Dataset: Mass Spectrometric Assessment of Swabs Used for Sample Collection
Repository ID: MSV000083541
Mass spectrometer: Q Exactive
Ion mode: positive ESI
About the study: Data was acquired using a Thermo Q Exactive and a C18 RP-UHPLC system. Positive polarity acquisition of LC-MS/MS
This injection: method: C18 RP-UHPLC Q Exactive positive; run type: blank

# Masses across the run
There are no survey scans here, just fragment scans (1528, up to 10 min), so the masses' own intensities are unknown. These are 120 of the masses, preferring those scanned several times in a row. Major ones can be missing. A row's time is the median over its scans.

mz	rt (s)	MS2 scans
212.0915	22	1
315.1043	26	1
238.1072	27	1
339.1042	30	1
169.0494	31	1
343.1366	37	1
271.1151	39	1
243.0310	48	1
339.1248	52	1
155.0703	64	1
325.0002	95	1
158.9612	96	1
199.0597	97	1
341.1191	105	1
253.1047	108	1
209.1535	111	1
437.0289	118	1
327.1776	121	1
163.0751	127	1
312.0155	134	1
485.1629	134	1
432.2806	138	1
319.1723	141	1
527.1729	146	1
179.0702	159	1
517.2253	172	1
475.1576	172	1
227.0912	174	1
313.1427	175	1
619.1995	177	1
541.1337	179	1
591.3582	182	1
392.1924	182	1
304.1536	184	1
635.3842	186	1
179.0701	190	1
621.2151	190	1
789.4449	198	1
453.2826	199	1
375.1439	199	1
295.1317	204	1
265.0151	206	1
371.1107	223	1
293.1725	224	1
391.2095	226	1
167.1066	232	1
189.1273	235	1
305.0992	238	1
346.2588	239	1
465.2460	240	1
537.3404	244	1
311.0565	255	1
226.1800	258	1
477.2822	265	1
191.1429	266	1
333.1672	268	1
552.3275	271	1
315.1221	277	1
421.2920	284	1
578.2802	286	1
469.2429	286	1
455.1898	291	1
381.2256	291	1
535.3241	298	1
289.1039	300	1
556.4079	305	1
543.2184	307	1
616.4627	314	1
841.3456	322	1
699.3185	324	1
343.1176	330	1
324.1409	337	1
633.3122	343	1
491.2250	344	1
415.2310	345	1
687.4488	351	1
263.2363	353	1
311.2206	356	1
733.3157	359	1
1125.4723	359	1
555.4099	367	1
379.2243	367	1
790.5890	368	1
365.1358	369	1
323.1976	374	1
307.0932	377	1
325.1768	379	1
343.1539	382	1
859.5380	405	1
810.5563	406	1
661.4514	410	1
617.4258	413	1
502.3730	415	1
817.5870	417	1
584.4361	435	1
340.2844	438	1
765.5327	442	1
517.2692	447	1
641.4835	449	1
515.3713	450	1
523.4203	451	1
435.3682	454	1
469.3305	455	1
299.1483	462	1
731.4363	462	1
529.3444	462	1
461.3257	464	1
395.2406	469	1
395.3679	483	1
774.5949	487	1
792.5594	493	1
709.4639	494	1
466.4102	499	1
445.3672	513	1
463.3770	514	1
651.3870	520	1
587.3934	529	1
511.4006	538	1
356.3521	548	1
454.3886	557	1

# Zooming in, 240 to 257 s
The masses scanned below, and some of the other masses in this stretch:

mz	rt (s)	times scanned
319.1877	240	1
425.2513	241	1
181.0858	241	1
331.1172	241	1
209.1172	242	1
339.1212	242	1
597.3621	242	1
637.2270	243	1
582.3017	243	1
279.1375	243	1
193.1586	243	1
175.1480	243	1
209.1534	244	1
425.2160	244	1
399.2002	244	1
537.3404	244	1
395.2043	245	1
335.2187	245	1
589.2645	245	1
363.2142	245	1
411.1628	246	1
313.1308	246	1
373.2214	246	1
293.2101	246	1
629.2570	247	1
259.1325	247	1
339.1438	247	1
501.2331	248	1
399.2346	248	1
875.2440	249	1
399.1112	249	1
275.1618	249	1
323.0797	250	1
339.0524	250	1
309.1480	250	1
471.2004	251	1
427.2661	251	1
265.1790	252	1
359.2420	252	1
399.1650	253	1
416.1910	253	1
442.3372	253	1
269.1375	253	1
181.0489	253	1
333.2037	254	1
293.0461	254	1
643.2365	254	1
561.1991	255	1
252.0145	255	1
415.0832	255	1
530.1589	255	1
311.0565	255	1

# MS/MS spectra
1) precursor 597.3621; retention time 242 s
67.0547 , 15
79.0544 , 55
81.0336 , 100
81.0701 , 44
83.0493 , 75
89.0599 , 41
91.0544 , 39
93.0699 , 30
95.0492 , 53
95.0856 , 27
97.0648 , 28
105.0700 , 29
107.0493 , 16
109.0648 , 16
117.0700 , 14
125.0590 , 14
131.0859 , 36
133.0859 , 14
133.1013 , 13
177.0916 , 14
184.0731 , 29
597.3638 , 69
Formula candidates: C32H53O10+, score 0.76. Under C32H53O10+: fragment formulas: 177.0916 C11H13O2+, 133.1013 C10H13+, 133.0859 C6H13O3+, 131.0859 C10H11+, 125.0590 C7H9O2+, 117.0700 C9H9+, 109.0648 C7H9O+, 107.0493 C7H7O+, 105.0700 C8H9+, 97.0648 C6H9O+, 95.0856 C7H11+, 95.0492 C6H7O+, 93.0699 C7H9+, 91.0544 C7H7+, 89.0599 C4H9O2+, 83.0493 C5H7O+, 81.0701 C6H9+, 81.0336 C5H5O+, 79.0544 C6H7+, 67.0547 C5H7+.

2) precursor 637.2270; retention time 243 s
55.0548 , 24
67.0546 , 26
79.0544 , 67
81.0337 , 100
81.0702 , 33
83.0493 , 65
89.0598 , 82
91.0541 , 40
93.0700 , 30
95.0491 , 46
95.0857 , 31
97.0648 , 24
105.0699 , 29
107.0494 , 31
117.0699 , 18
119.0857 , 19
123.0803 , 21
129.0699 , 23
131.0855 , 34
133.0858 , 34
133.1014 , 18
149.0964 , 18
Formula candidates: C34H37O12+, score 0.57; C22H41N2O19+, score 0.08. The first would be C34H36O12 as [M+H]+. Under C34H37O12+: fragments: 149.0964 C10H13O+, 133.1014 C10H13+, 133.0858 C6H13O3+, 131.0855 C10H11+, 129.0699 C10H9+, 123.0803 C8H11O+, 119.0857 C9H11+, 117.0699 C9H9+, 107.0494 C7H7O+, 105.0699 C8H9+, 97.0648 C6H9O+, 95.0857 C7H11+, 95.0491 C6H7O+, 93.0700 C7H9+, 91.0541 C7H7+, 89.0598 C4H9O2+, 83.0493 C5H7O+, 81.0702 C6H9+, 81.0337 C5H5O+, 79.0544 C6H7+, 67.0546 C5H7+, 55.0548 C4H7+.

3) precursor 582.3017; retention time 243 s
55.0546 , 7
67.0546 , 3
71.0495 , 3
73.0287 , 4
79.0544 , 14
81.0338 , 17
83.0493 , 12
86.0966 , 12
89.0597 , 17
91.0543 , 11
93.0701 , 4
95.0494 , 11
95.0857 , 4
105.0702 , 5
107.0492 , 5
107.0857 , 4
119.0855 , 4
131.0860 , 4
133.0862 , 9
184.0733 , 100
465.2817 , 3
Fragments with one fitting formula: 133.0862 C6H13O3+, 95.0494 C6H7O+, 91.0543 C7H7+, 89.0597 C4H9O2+, 86.0966 C5H12N+, 83.0493 C5H7O+, 81.0338 C5H5O+, 79.0544 C6H7+, 55.0546 C4H7+. Commonly read as 89.0597 (polyethylene glycol unit), though other structures fit. Formula candidates: C31H45NNaO8+, score 0.12.

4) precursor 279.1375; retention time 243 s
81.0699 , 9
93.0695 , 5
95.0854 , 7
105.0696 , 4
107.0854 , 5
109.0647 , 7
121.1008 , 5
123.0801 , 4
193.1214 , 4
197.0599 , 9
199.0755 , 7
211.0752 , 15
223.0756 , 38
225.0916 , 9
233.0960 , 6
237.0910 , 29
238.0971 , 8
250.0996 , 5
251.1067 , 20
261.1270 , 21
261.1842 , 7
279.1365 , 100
Composition C19H19O2+; not identified further.
Assigned peaks: 81.0699: C6H9+ loss of C13H10O2; 93.0695: C7H9+ loss of C12H10O2; 95.0854: C7H11+ loss of C12H8O2; 105.0696: C8H9+ loss of C11H10O2; 107.0854: C8H11+ loss of C11H8O2; 109.0647: C7H9O+ loss of C12H10O; 121.1008: C9H13+ loss of C10H6O2; 123.0801: C8H11O+ loss of C11H8O; 197.0599: C13H9O2+ loss of C6H10; 199.0755: C13H11O2+ loss of C6H8; 211.0752: C14H11O2+ loss of C5H8; 223.0756: C15H11O2+ loss of C4H8; 225.0916: C15H13O2+ loss of C4H6; 233.0960: C17H13O+ loss of C2H6O; 237.0910: C16H13O2+ loss of C3H6; 250.0996: C17H14O2+•; 251.1067: C17H15O2+ loss of C2H4; 261.1270: C19H17O+ loss of H2O; 279.1365: C19H19O2+ (precursor)

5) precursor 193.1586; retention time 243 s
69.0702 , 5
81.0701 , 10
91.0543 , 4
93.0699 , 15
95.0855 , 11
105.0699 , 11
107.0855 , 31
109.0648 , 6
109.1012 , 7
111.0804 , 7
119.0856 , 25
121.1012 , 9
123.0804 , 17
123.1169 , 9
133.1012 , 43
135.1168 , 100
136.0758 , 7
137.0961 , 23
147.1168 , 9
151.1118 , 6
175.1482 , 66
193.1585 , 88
Likely formula C13H20O ([M+H]+, ion C13H21O+).
Chance of each structure for C13H20O [M+H]+: 0.10 Ionone, CC(=O)C=CC1C(C)=CCCC1(C)C; 0.05 1-(3-methyl-6-prop-1-en-2-ylcyclohex-2-en-1-yl)propan-2-one, C=C(C)C1CCC(C)=CC1CC(C)=O; 0.04 pseudoionone, CC(=O)C=CC=C(C)CCC=C(C)C; 0.81 other
Assigned peaks: 69.0702: C5H9+ loss of C8H12O; 81.0701: C6H9+ loss of C7H12O; 91.0543: C7H7+ loss of C6H14O; 93.0699: C7H9+ loss of C6H12O; 95.0855: C7H11+ loss of C6H10O; 105.0699: C8H9+ loss of C5H12O; 107.0855: C8H11+ loss of C5H10O; 109.0648: C7H9O+ loss of C6H12; 109.1012: C8H13+ loss of C5H8O; 111.0804: C7H11O+ loss of C6H10; 119.0856: C9H11+ loss of C4H10O; 121.1012: C9H13+ loss of C4H8O; 123.0804: C8H11O+ loss of C5H10; 123.1169: C9H15+ loss of C4H6O; 133.1012: C10H13+ loss of C3H8O; 135.1168: C10H15+ loss of C3H6O; 137.0961: C9H13O+ loss of C4H8; 147.1168: C11H15+ loss of C2H6O; 151.1118: C10H15O+ loss of C3H6; 175.1482: C13H19+ loss of H2O; 193.1585: C13H21O+ (precursor)

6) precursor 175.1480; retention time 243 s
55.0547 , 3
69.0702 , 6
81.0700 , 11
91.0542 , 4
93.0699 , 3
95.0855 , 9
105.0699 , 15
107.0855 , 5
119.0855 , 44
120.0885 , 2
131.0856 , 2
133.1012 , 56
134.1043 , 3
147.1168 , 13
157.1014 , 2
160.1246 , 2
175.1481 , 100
Comes out with scan 5, and together they fit one molecule, C13H20O, as [M+H]+ there and [M+H-H2O]+ here. So this ion is probably C13H19+.
Assigned peaks: 55.0547: C4H7+ loss of C9H12; 69.0702: C5H9+ loss of C8H10; 81.0700: C6H9+ loss of C7H10; 91.0542: C7H7+ loss of C6H12; 93.0699: C7H9+ loss of C6H10; 95.0855: C7H11+ loss of C6H8; 105.0699: C8H9+ loss of C5H10; 107.0855: C8H11+ loss of C5H8; 119.0855: C9H11+ loss of C4H8; 131.0856: C10H11+ loss of C3H8; 133.1012: C10H13+ loss of C3H6; 147.1168: C11H15+ loss of C2H4; 175.1481: C13H19+ (precursor)

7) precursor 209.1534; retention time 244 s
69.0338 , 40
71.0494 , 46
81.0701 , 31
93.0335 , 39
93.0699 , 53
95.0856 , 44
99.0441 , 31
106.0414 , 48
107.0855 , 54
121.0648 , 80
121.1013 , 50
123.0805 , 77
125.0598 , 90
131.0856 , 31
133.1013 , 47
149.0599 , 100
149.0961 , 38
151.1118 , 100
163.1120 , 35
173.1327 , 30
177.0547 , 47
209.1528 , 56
Likely formula C13H20O2 ([M+H]+, ion C13H21O2+).
Assigned peaks: 69.0338: C4H5O+ loss of C9H16O; 71.0494: C4H7O+ loss of C9H14O; 81.0701: C6H9+ loss of C7H12O2; 93.0335: C6H5O+ loss of C7H16O; 93.0699: C7H9+ loss of C6H12O2; 95.0856: C7H11+ loss of C6H10O2; 99.0441: C5H7O2+ loss of C8H14; 106.0414: C7H6O+•; 107.0855: C8H11+ loss of C5H10O2; 121.0648: C8H9O+ loss of C5H12O; 121.1013: C9H13+ loss of C4H8O2; 123.0805: C8H11O+ loss of C5H10O; 125.0598: C7H9O2+ loss of C6H12; 131.0856: C10H11+; 133.1013: C10H13+ loss of C3H8O2; 149.0961: C10H13O+ loss of C3H8O; 151.1118: C10H15O+ loss of C3H6O; 163.1120: C11H15O+ loss of C2H6O; 173.1327: C13H17+ loss of 2 H2O; 209.1528: C13H21O2+ (precursor)

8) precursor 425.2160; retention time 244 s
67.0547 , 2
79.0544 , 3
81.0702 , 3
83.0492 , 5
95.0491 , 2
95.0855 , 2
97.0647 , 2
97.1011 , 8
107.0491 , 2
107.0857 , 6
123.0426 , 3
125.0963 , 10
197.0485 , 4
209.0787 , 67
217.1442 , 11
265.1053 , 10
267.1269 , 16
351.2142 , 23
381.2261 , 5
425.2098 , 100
Fragments with one fitting formula: 125.0963 C8H13O+, 107.0857 C8H11+, 97.1011 C7H13+, 83.0492 C5H7O+.

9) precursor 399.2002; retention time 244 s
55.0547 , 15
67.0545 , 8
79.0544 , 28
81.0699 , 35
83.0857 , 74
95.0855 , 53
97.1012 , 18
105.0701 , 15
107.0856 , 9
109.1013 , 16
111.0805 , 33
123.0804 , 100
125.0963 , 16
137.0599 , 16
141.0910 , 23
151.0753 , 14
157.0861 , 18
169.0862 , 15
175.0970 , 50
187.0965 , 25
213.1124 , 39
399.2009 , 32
Ion formula probably C20H31O8+.
Assigned peaks: 55.0547: C4H7+; 67.0545: C5H7+; 79.0544: C6H7+; 81.0699: C6H9+; 83.0857: C6H11+; 95.0855: C7H11+; 97.1012: C7H13+; 105.0701: C8H9+; 107.0856: C8H11+; 109.1013: C8H13+; 111.0805: C7H11O+; 123.0804: C8H11O+; 125.0963: C8H13O+; 137.0599: C8H9O2+; 141.0910: C8H13O2+; 151.0753: C9H11O2+; 157.0861: C8H13O3+; 169.0862: C9H13O3+; 175.0970: C8H15O4+; 187.0965: C9H15O4+; 213.1124: C11H17O4+ loss of C9H14O4; 399.2009: C20H31O8+ (precursor)

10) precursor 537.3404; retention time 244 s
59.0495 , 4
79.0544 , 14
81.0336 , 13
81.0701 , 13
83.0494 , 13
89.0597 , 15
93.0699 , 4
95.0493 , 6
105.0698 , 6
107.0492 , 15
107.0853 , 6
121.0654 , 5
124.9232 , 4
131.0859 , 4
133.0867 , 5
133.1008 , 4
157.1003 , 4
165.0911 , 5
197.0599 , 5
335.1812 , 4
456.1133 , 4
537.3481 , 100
Formula candidates: C30H49O8+, score 0.65. Under C30H49O8+: fragment formulas: 197.0599 C13H9O2+, 165.0911 C10H13O2+, 157.1003 C12H13+, 133.1008 C10H13+, 131.0859 C10H11+, 121.0654 C8H9O+, 107.0853 C8H11+, 107.0492 C7H7O+, 105.0698 C8H9+, 95.0493 C6H7O+, 93.0699 C7H9+, 83.0494 C5H7O+, 81.0701 C6H9+, 81.0336 C5H5O+, 79.0544 C6H7+, 59.0495 C3H7O+.

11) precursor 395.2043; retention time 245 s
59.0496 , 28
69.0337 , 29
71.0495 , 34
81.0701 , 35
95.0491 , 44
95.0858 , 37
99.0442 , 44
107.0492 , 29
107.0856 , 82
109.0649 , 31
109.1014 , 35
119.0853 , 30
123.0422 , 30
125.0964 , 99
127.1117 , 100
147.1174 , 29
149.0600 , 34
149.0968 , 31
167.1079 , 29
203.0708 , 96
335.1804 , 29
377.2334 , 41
Fragments with one fitting formula: 149.0968 C10H13O+, 147.1174 C11H15+, 127.1117 C8H15O+, 125.0964 C8H13O+, 119.0853 C9H11+, 109.1014 C8H13+, 109.0649 C7H9O+, 107.0856 C8H11+, 107.0492 C7H7O+, 99.0442 C5H7O2+, 95.0858 C7H11+, 81.0701 C6H9+, 71.0495 C4H7O+, 69.0337 C4H5O+, 59.0496 C3H7O+.

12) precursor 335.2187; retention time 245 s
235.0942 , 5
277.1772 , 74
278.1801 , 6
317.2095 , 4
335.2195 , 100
Likely formula C18H32O4 ([M+Na]+, ion C18H32NaO4+).
Assigned peaks: 235.0942: C11H16NaO4+ loss of C7H16; 277.1772: C15H26NaO3+ loss of C3H6O; 317.2095: C18H30NaO3+ loss of H2O; 335.2195: C18H32NaO4+ (precursor)

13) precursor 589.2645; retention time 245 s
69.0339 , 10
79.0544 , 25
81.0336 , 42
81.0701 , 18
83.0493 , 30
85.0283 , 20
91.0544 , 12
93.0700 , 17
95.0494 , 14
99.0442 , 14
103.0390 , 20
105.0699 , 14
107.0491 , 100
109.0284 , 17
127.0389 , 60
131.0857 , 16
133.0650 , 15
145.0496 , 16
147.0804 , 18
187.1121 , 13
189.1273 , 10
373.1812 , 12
Formula candidates: C31H41O11+, score 0.73. Under C31H41O11+: assigned product ions: 189.1273 C13H17O+, 187.1121 C13H15O+, 147.0804 C10H11O+, 145.0496 C6H9O4+, 133.0650 C9H9O+, 131.0857 C10H11+, 127.0389 C6H7O3+, 109.0284 C6H5O2+, 107.0491 C7H7O+, 105.0699 C8H9+, 103.0390 C4H7O3+, 99.0442 C5H7O2+, 95.0494 C6H7O+, 93.0700 C7H9+, 91.0544 C7H7+, 85.0283 C4H5O2+, 83.0493 C5H7O+, 81.0701 C6H9+, 81.0336 C5H5O+, 79.0544 C6H7+, 69.0339 C4H5O+.

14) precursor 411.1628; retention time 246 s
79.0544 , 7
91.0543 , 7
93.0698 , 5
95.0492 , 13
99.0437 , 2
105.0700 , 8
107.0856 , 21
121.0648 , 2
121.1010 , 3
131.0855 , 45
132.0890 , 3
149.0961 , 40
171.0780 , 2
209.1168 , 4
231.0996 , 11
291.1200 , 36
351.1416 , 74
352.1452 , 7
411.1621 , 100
Likely formula C18H28O9 ([M+Na]+, ion C18H28NaO9+).
Assigned peaks: 79.0544: C6H7+; 91.0543: C7H7+; 93.0698: C7H9+; 95.0492: C6H7O+; 105.0700: C8H9+; 107.0856: C8H11+; 121.1010: C9H13+; 131.0855: C10H11+; 149.0961: C10H13O+; 209.1168: C12H17O3+; 231.0996: C12H16NaO3+ loss of C6H12O6; 291.1200: C14H20NaO5+ loss of C4H8O4; 351.1416: C16H24NaO7+ loss of C2H4O2; 411.1621: C18H28NaO9+ (precursor)

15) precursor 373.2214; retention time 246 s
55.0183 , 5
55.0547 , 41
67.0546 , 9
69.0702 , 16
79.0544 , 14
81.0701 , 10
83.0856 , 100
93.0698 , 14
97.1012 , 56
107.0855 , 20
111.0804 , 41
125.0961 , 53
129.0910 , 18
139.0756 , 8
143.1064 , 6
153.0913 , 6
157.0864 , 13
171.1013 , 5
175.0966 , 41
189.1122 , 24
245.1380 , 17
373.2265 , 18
Ion formula probably C19H33O7+.
Assigned peaks: 55.0183: C3H3O+; 55.0547: C4H7+; 67.0546: C5H7+; 69.0702: C5H9+; 79.0544: C6H7+; 81.0701: C6H9+; 83.0856: C6H11+; 93.0698: C7H9+; 97.1012: C7H13+; 107.0855: C8H11+; 111.0804: C7H11O+; 125.0961: C8H13O+; 129.0910: C7H13O2+; 139.0756: C8H11O2+; 143.1064: C8H15O2+; 153.0913: C9H13O2+; 157.0864: C8H13O3+; 171.1013: C9H15O3+; 175.0966: C8H15O4+ loss of C11H18O3; 189.1122: C9H17O4+ loss of C10H16O3; 245.1380: C12H21O5+ loss of C7H12O2; 373.2265: C19H33O7+ (precursor)

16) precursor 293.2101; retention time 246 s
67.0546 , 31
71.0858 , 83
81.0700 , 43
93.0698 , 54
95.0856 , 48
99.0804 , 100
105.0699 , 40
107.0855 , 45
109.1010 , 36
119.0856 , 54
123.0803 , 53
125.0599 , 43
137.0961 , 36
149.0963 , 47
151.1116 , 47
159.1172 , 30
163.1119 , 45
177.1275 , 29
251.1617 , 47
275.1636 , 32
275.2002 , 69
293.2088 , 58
Composition C18H29O3+; not identified further.
Assigned peaks: 67.0546: C5H7+; 71.0858: C5H11+; 81.0700: C6H9+; 93.0698: C7H9+; 95.0856: C7H11+ loss of C11H18O3; 99.0804: C6H11O+ loss of C12H18O2; 105.0699: C8H9+ loss of C10H20O3; 107.0855: C8H11+ loss of C10H18O3; 109.1010: C8H13+ loss of C10H16O3; 119.0856: C9H11+ loss of C9H18O3; 123.0803: C8H11O+ loss of C10H18O2; 125.0599: C7H9O2+ loss of C11H20O; 137.0961: C9H13O+ loss of C9H16O2; 149.0963: C10H13O+ loss of C8H16O2; 151.1116: C10H15O+ loss of C8H14O2; 159.1172: C12H15+ loss of C6H14O3; 163.1119: C11H15O+ loss of C7H14O2; 177.1275: C12H17O+ loss of C6H12O2; 275.2002: C18H27O2+ loss of H2O; 293.2088: C18H29O3+ (precursor)

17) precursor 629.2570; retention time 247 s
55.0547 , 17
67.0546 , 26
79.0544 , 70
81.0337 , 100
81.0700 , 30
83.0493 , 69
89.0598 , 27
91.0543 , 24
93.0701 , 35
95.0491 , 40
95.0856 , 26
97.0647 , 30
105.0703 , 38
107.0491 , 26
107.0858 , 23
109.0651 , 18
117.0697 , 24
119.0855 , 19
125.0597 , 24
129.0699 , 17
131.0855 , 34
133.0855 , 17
Formula candidates: C33H41O12+, score 0.60; C26H46O15P+, score 0.26. The first would be C33H40O12 as [M+H]+. Under C33H41O12+: assigned product ions: 133.0855 C6H13O3+, 131.0855 C10H11+, 129.0699 C10H9+, 125.0597 C7H9O2+, 119.0855 C9H11+, 117.0697 C9H9+, 109.0651 C7H9O+, 107.0858 C8H11+, 107.0491 C7H7O+, 105.0703 C8H9+, 97.0647 C6H9O+, 95.0856 C7H11+, 95.0491 C6H7O+, 93.0701 C7H9+, 91.0543 C7H7+, 89.0598 C4H9O2+, 83.0493 C5H7O+, 81.0700 C6H9+, 81.0337 C5H5O+, 79.0544 C6H7+, 67.0546 C5H7+, 55.0547 C4H7+.

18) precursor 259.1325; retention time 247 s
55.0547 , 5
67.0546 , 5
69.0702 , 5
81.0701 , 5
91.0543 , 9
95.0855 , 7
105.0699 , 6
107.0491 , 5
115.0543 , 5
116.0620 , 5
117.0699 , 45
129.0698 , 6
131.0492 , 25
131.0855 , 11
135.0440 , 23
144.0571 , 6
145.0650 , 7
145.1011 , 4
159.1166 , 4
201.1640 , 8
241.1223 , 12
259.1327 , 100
Composition C16H19O3+; not identified further.
Assigned peaks: 55.0547: C4H7+; 67.0546: C5H7+ loss of C11H12O3; 69.0702: C5H9+ loss of C11H10O3; 81.0701: C6H9+ loss of C10H10O3; 91.0543: C7H7+ loss of C9H12O3; 95.0855: C7H11+ loss of C9H8O3; 105.0699: C8H9+ loss of C8H10O3; 107.0491: C7H7O+ loss of C9H12O2; 115.0543: C9H7+ loss of C7H12O3; 116.0620: C9H8+•; 117.0699: C9H9+ loss of C7H10O3; 129.0698: C10H9+ loss of C6H10O3; 131.0492: C9H7O+ loss of C7H12O2; 131.0855: C10H11+ loss of C6H8O3; 135.0440: C8H7O2+ loss of C8H12O; 144.0571: C10H8O+•; 145.0650: C10H9O+ loss of C6H10O2; 145.1011: C11H13+ loss of C5H6O3; 159.1166: C12H15+ loss of C4H4O3; 241.1223: C16H17O2+ loss of H2O; 259.1327: C16H19O3+ (precursor)

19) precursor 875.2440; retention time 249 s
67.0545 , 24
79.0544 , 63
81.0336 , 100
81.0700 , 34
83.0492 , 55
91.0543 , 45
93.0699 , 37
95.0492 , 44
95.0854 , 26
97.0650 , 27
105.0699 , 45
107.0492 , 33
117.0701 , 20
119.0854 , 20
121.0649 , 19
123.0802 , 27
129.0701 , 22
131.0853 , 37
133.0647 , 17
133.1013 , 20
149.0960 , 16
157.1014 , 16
Fragments with one fitting formula: 157.1014 C12H13+, 133.1013 C10H13+, 131.0853 C10H11+, 129.0701 C10H9+, 121.0649 C8H9O+, 119.0854 C9H11+, 117.0701 C9H9+, 107.0492 C7H7O+, 105.0699 C8H9+, 97.0650 C6H9O+, 95.0854 C7H11+, 95.0492 C6H7O+, 93.0699 C7H9+, 91.0543 C7H7+, 83.0492 C5H7O+, 81.0700 C6H9+, 81.0336 C5H5O+, 79.0544 C6H7+, 67.0545 C5H7+. Commonly read as 91.0543 (benzyl or tropylium), though other structures fit.

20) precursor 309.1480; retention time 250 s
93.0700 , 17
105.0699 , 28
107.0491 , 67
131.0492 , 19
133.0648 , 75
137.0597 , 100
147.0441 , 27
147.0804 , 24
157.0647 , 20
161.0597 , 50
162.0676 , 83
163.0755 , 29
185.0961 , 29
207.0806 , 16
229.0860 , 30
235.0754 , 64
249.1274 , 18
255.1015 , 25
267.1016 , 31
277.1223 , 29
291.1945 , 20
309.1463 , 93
Composition C20H21O3+; not identified further.
Assigned peaks: 93.0700: C7H9+; 105.0699: C8H9+; 107.0491: C7H7O+; 131.0492: C9H7O+ loss of C11H14O2; 133.0648: C9H9O+ loss of C11H12O2; 137.0597: C8H9O2+ loss of C12H12O; 147.0441: C9H7O2+ loss of C11H14O; 147.0804: C10H11O+ loss of C10H10O2; 157.0647: C11H9O+ loss of C9H12O2; 161.0597: C10H9O2+ loss of C10H12O; 162.0676: C10H10O2+•; 163.0755: C10H11O2+ loss of C10H10O; 185.0961: C13H13O+ loss of C7H8O2; 207.0806: C15H11O+ loss of C5H10O2; 229.0860: C14H13O3+ loss of C6H8; 235.0754: C16H11O2+ loss of C4H10O; 249.1274: C18H17O+ loss of C2H4O2; 255.1015: C16H15O3+ loss of C4H6; 267.1016: C17H15O3+ loss of C3H6; 277.1223: C19H17O2+ loss of CH4O; 309.1463: C20H21O3+ (precursor)

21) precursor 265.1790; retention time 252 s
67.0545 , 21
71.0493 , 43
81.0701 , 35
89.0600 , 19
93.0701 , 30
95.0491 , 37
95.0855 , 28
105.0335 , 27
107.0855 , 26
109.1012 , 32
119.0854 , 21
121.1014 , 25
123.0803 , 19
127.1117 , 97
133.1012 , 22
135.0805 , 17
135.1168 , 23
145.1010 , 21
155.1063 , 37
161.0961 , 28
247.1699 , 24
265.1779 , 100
Composition C16H25O3+; not identified further.
Assigned peaks: 67.0545: C5H7+ loss of C11H18O3; 71.0493: C4H7O+ loss of C12H18O2; 81.0701: C6H9+ loss of C10H16O3; 93.0701: C7H9+ loss of C9H16O3; 95.0491: C6H7O+ loss of C10H18O2; 95.0855: C7H11+ loss of C9H14O3; 105.0335: C7H5O+ loss of C9H20O2; 107.0855: C8H11+ loss of C8H14O3; 109.1012: C8H13+ loss of C8H12O3; 119.0854: C9H11+ loss of C7H14O3; 121.1014: C9H13+ loss of C7H12O3; 123.0803: C8H11O+ loss of C8H14O2; 127.1117: C8H15O+ loss of C8H10O2; 133.1012: C10H13+ loss of C6H12O3; 135.0805: C9H11O+ loss of C7H14O2; 135.1168: C10H15+ loss of C6H10O3; 145.1010: C11H13+ loss of C5H12O3; 155.1063: C9H15O2+ loss of C7H10O; 161.0961: C11H13O+ loss of C5H12O2; 247.1699: C16H23O2+ loss of H2O; 265.1779: C16H25O3+ (precursor)

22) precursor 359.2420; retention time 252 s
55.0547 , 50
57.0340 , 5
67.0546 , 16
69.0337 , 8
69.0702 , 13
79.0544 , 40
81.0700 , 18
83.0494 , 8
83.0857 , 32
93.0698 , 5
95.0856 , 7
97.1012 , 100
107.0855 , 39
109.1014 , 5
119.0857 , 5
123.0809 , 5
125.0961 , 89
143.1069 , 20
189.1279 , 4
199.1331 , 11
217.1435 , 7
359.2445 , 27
Level 3: related to the [M+H]+ ion of Bonactin, CCC(O)CC1CCC(C(C)C(=O)OC(C)CC2CCC(C(C)C(=O)O)O2)O1, with -C2H2O (-42.0106 Da). Likely C19H34O6, observed as [M+H]+. The link is tentative.
Assigned peaks: 55.0547: C4H7+; 57.0340: C3H5O+; 67.0546: C5H7+; 69.0337: C4H5O+; 69.0702: C5H9+; 79.0544: C6H7+; 81.0700: C6H9+; 83.0494: C5H7O+; 83.0857: C6H11+; 93.0698: C7H9+; 95.0856: C7H11+; 97.1012: C7H13+; 107.0855: C8H11+; 123.0809: C8H11O+; 125.0961: C8H13O+; 143.1069: C8H15O2+; 199.1331: C11H19O3+ loss of C8H16O3; 359.2445: C19H35O6+ (precursor)

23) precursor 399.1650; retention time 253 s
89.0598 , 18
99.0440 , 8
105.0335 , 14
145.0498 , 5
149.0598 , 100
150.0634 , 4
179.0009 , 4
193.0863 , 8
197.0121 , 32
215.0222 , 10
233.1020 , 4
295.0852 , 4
Likely formula C19H26O9 ([M+H]+, ion C19H27O9+). Class: Benzene and substituted derivatives.
Chance of each structure for C19H26O9 [M+H]+: 0.13 O=C(CCC(=O)OCCOCCOC(=O)c1ccccc1)OCCOCCO (in silico); 0.03 O=C(O)CCC(=O)OCCOCCOCCOCCOC(=O)c1ccccc1 (in silico); 0.84 other
Assigned peaks: 89.0598: C4H9O2+; 99.0440: C5H7O2+; 105.0335: C7H5O+; 145.0498: C6H9O4+; 149.0598: C9H9O2+; 193.0863: C11H13O3+

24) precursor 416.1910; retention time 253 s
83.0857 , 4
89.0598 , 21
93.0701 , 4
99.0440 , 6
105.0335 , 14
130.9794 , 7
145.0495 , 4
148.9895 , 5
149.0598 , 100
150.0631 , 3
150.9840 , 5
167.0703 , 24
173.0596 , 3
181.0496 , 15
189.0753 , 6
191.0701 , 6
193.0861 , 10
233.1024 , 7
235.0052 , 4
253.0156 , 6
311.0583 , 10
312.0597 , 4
Elutes with scan 23, and together they fit one molecule, C19H26O9, as [M+H]+ there and [M+NH4]+ here. The ion is then C19H30NO9+.
Assigned peaks: 89.0598: C4H9O2+; 93.0701: C7H9+; 99.0440: C5H7O2+; 105.0335: C7H5O+; 149.0598: C9H9O2+; 167.0703: C9H11O3+; 181.0496: C9H9O4+; 189.0753: C8H13O5+; 191.0701: C11H11O3+; 193.0861: C11H13O3+; 233.1024: C10H17O6+ loss of C9H13NO3

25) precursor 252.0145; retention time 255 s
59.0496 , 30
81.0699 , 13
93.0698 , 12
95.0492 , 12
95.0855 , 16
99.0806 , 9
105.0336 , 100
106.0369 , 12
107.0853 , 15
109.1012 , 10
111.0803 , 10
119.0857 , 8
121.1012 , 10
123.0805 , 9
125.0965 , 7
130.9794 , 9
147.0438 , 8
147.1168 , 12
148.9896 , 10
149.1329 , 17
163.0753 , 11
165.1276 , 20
Ion C8H11FNO3S2+; neutral C8H10FNO3S2, RDBE 4; structure open.
Assigned peaks: 59.0496: C3H7O+ loss of C5H4FNO2S2; 81.0699: C6H9+ loss of C2H2FNO3S2; 93.0698: C7H9+ loss of CH2FNO3S2; 95.0492: C6H7O+ loss of C2H4FNO2S2; 95.0855: C7H11+ loss of CFNO3S2; 99.0806: C6H11O+ loss of C2FNO2S2; 105.0336: C7H5O+; 107.0853: C8H11+ loss of FNO3S2; 111.0803: C7H11O+ loss of CFNO2S2; 123.0805: C8H11O+ loss of FNO2S2; 130.9794: C4H3O3S+ loss of C4H8FNS; 148.9896: C5H6FS2+ loss of C3H5NO3

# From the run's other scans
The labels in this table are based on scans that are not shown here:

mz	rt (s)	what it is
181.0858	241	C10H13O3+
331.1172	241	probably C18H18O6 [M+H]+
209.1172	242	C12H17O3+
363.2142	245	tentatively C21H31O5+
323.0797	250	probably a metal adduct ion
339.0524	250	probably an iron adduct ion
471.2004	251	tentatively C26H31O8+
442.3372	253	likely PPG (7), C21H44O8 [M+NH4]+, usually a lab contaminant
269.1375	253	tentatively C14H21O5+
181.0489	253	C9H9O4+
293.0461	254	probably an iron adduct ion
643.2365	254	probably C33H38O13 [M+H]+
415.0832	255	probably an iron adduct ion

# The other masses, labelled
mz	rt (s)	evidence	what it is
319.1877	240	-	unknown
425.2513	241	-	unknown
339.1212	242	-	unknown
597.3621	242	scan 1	unknown
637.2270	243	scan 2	unknown
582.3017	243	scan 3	unknown
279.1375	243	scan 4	C19H19O2+
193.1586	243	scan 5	probably C13H20O [M+H]+
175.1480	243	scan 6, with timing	probably [M+H-H2O]+ of the molecule that gives 193.1586 (C13H20O)
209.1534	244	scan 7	probably C13H20O2 [M+H]+
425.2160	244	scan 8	unknown
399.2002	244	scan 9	tentatively C20H31O8+
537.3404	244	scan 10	unknown
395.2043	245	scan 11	unknown
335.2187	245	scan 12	probably C18H32O4 [M+Na]+
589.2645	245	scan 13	unknown
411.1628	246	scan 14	probably C18H28O9 [M+Na]+
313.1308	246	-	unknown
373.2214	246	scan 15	tentatively C19H33O7+
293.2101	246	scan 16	C18H29O3+
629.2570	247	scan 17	unknown
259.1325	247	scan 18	C16H19O3+
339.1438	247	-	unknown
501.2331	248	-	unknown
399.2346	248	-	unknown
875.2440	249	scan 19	unknown
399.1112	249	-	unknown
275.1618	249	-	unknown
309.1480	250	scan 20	C20H21O3+
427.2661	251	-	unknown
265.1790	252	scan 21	C16H25O3+
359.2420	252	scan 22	probably C19H34O6 [M+H]+
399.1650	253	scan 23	probably C19H26O9 [M+H]+
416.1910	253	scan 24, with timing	probably [M+NH4]+ of the molecule that gives 399.1650 (C19H26O9)
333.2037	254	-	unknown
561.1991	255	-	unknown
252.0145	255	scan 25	C8H11FNO3S2+
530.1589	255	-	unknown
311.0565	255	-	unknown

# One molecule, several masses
- At 243 s, 2 masses probably come from one molecule, C13H20O: 193.1586 [M+H]+ and 175.1480 [M+H-H2O]+.
- At 253 s, 2 masses probably come from one molecule, C19H26O9: 399.1650 [M+H]+ and 416.1910 [M+NH4]+.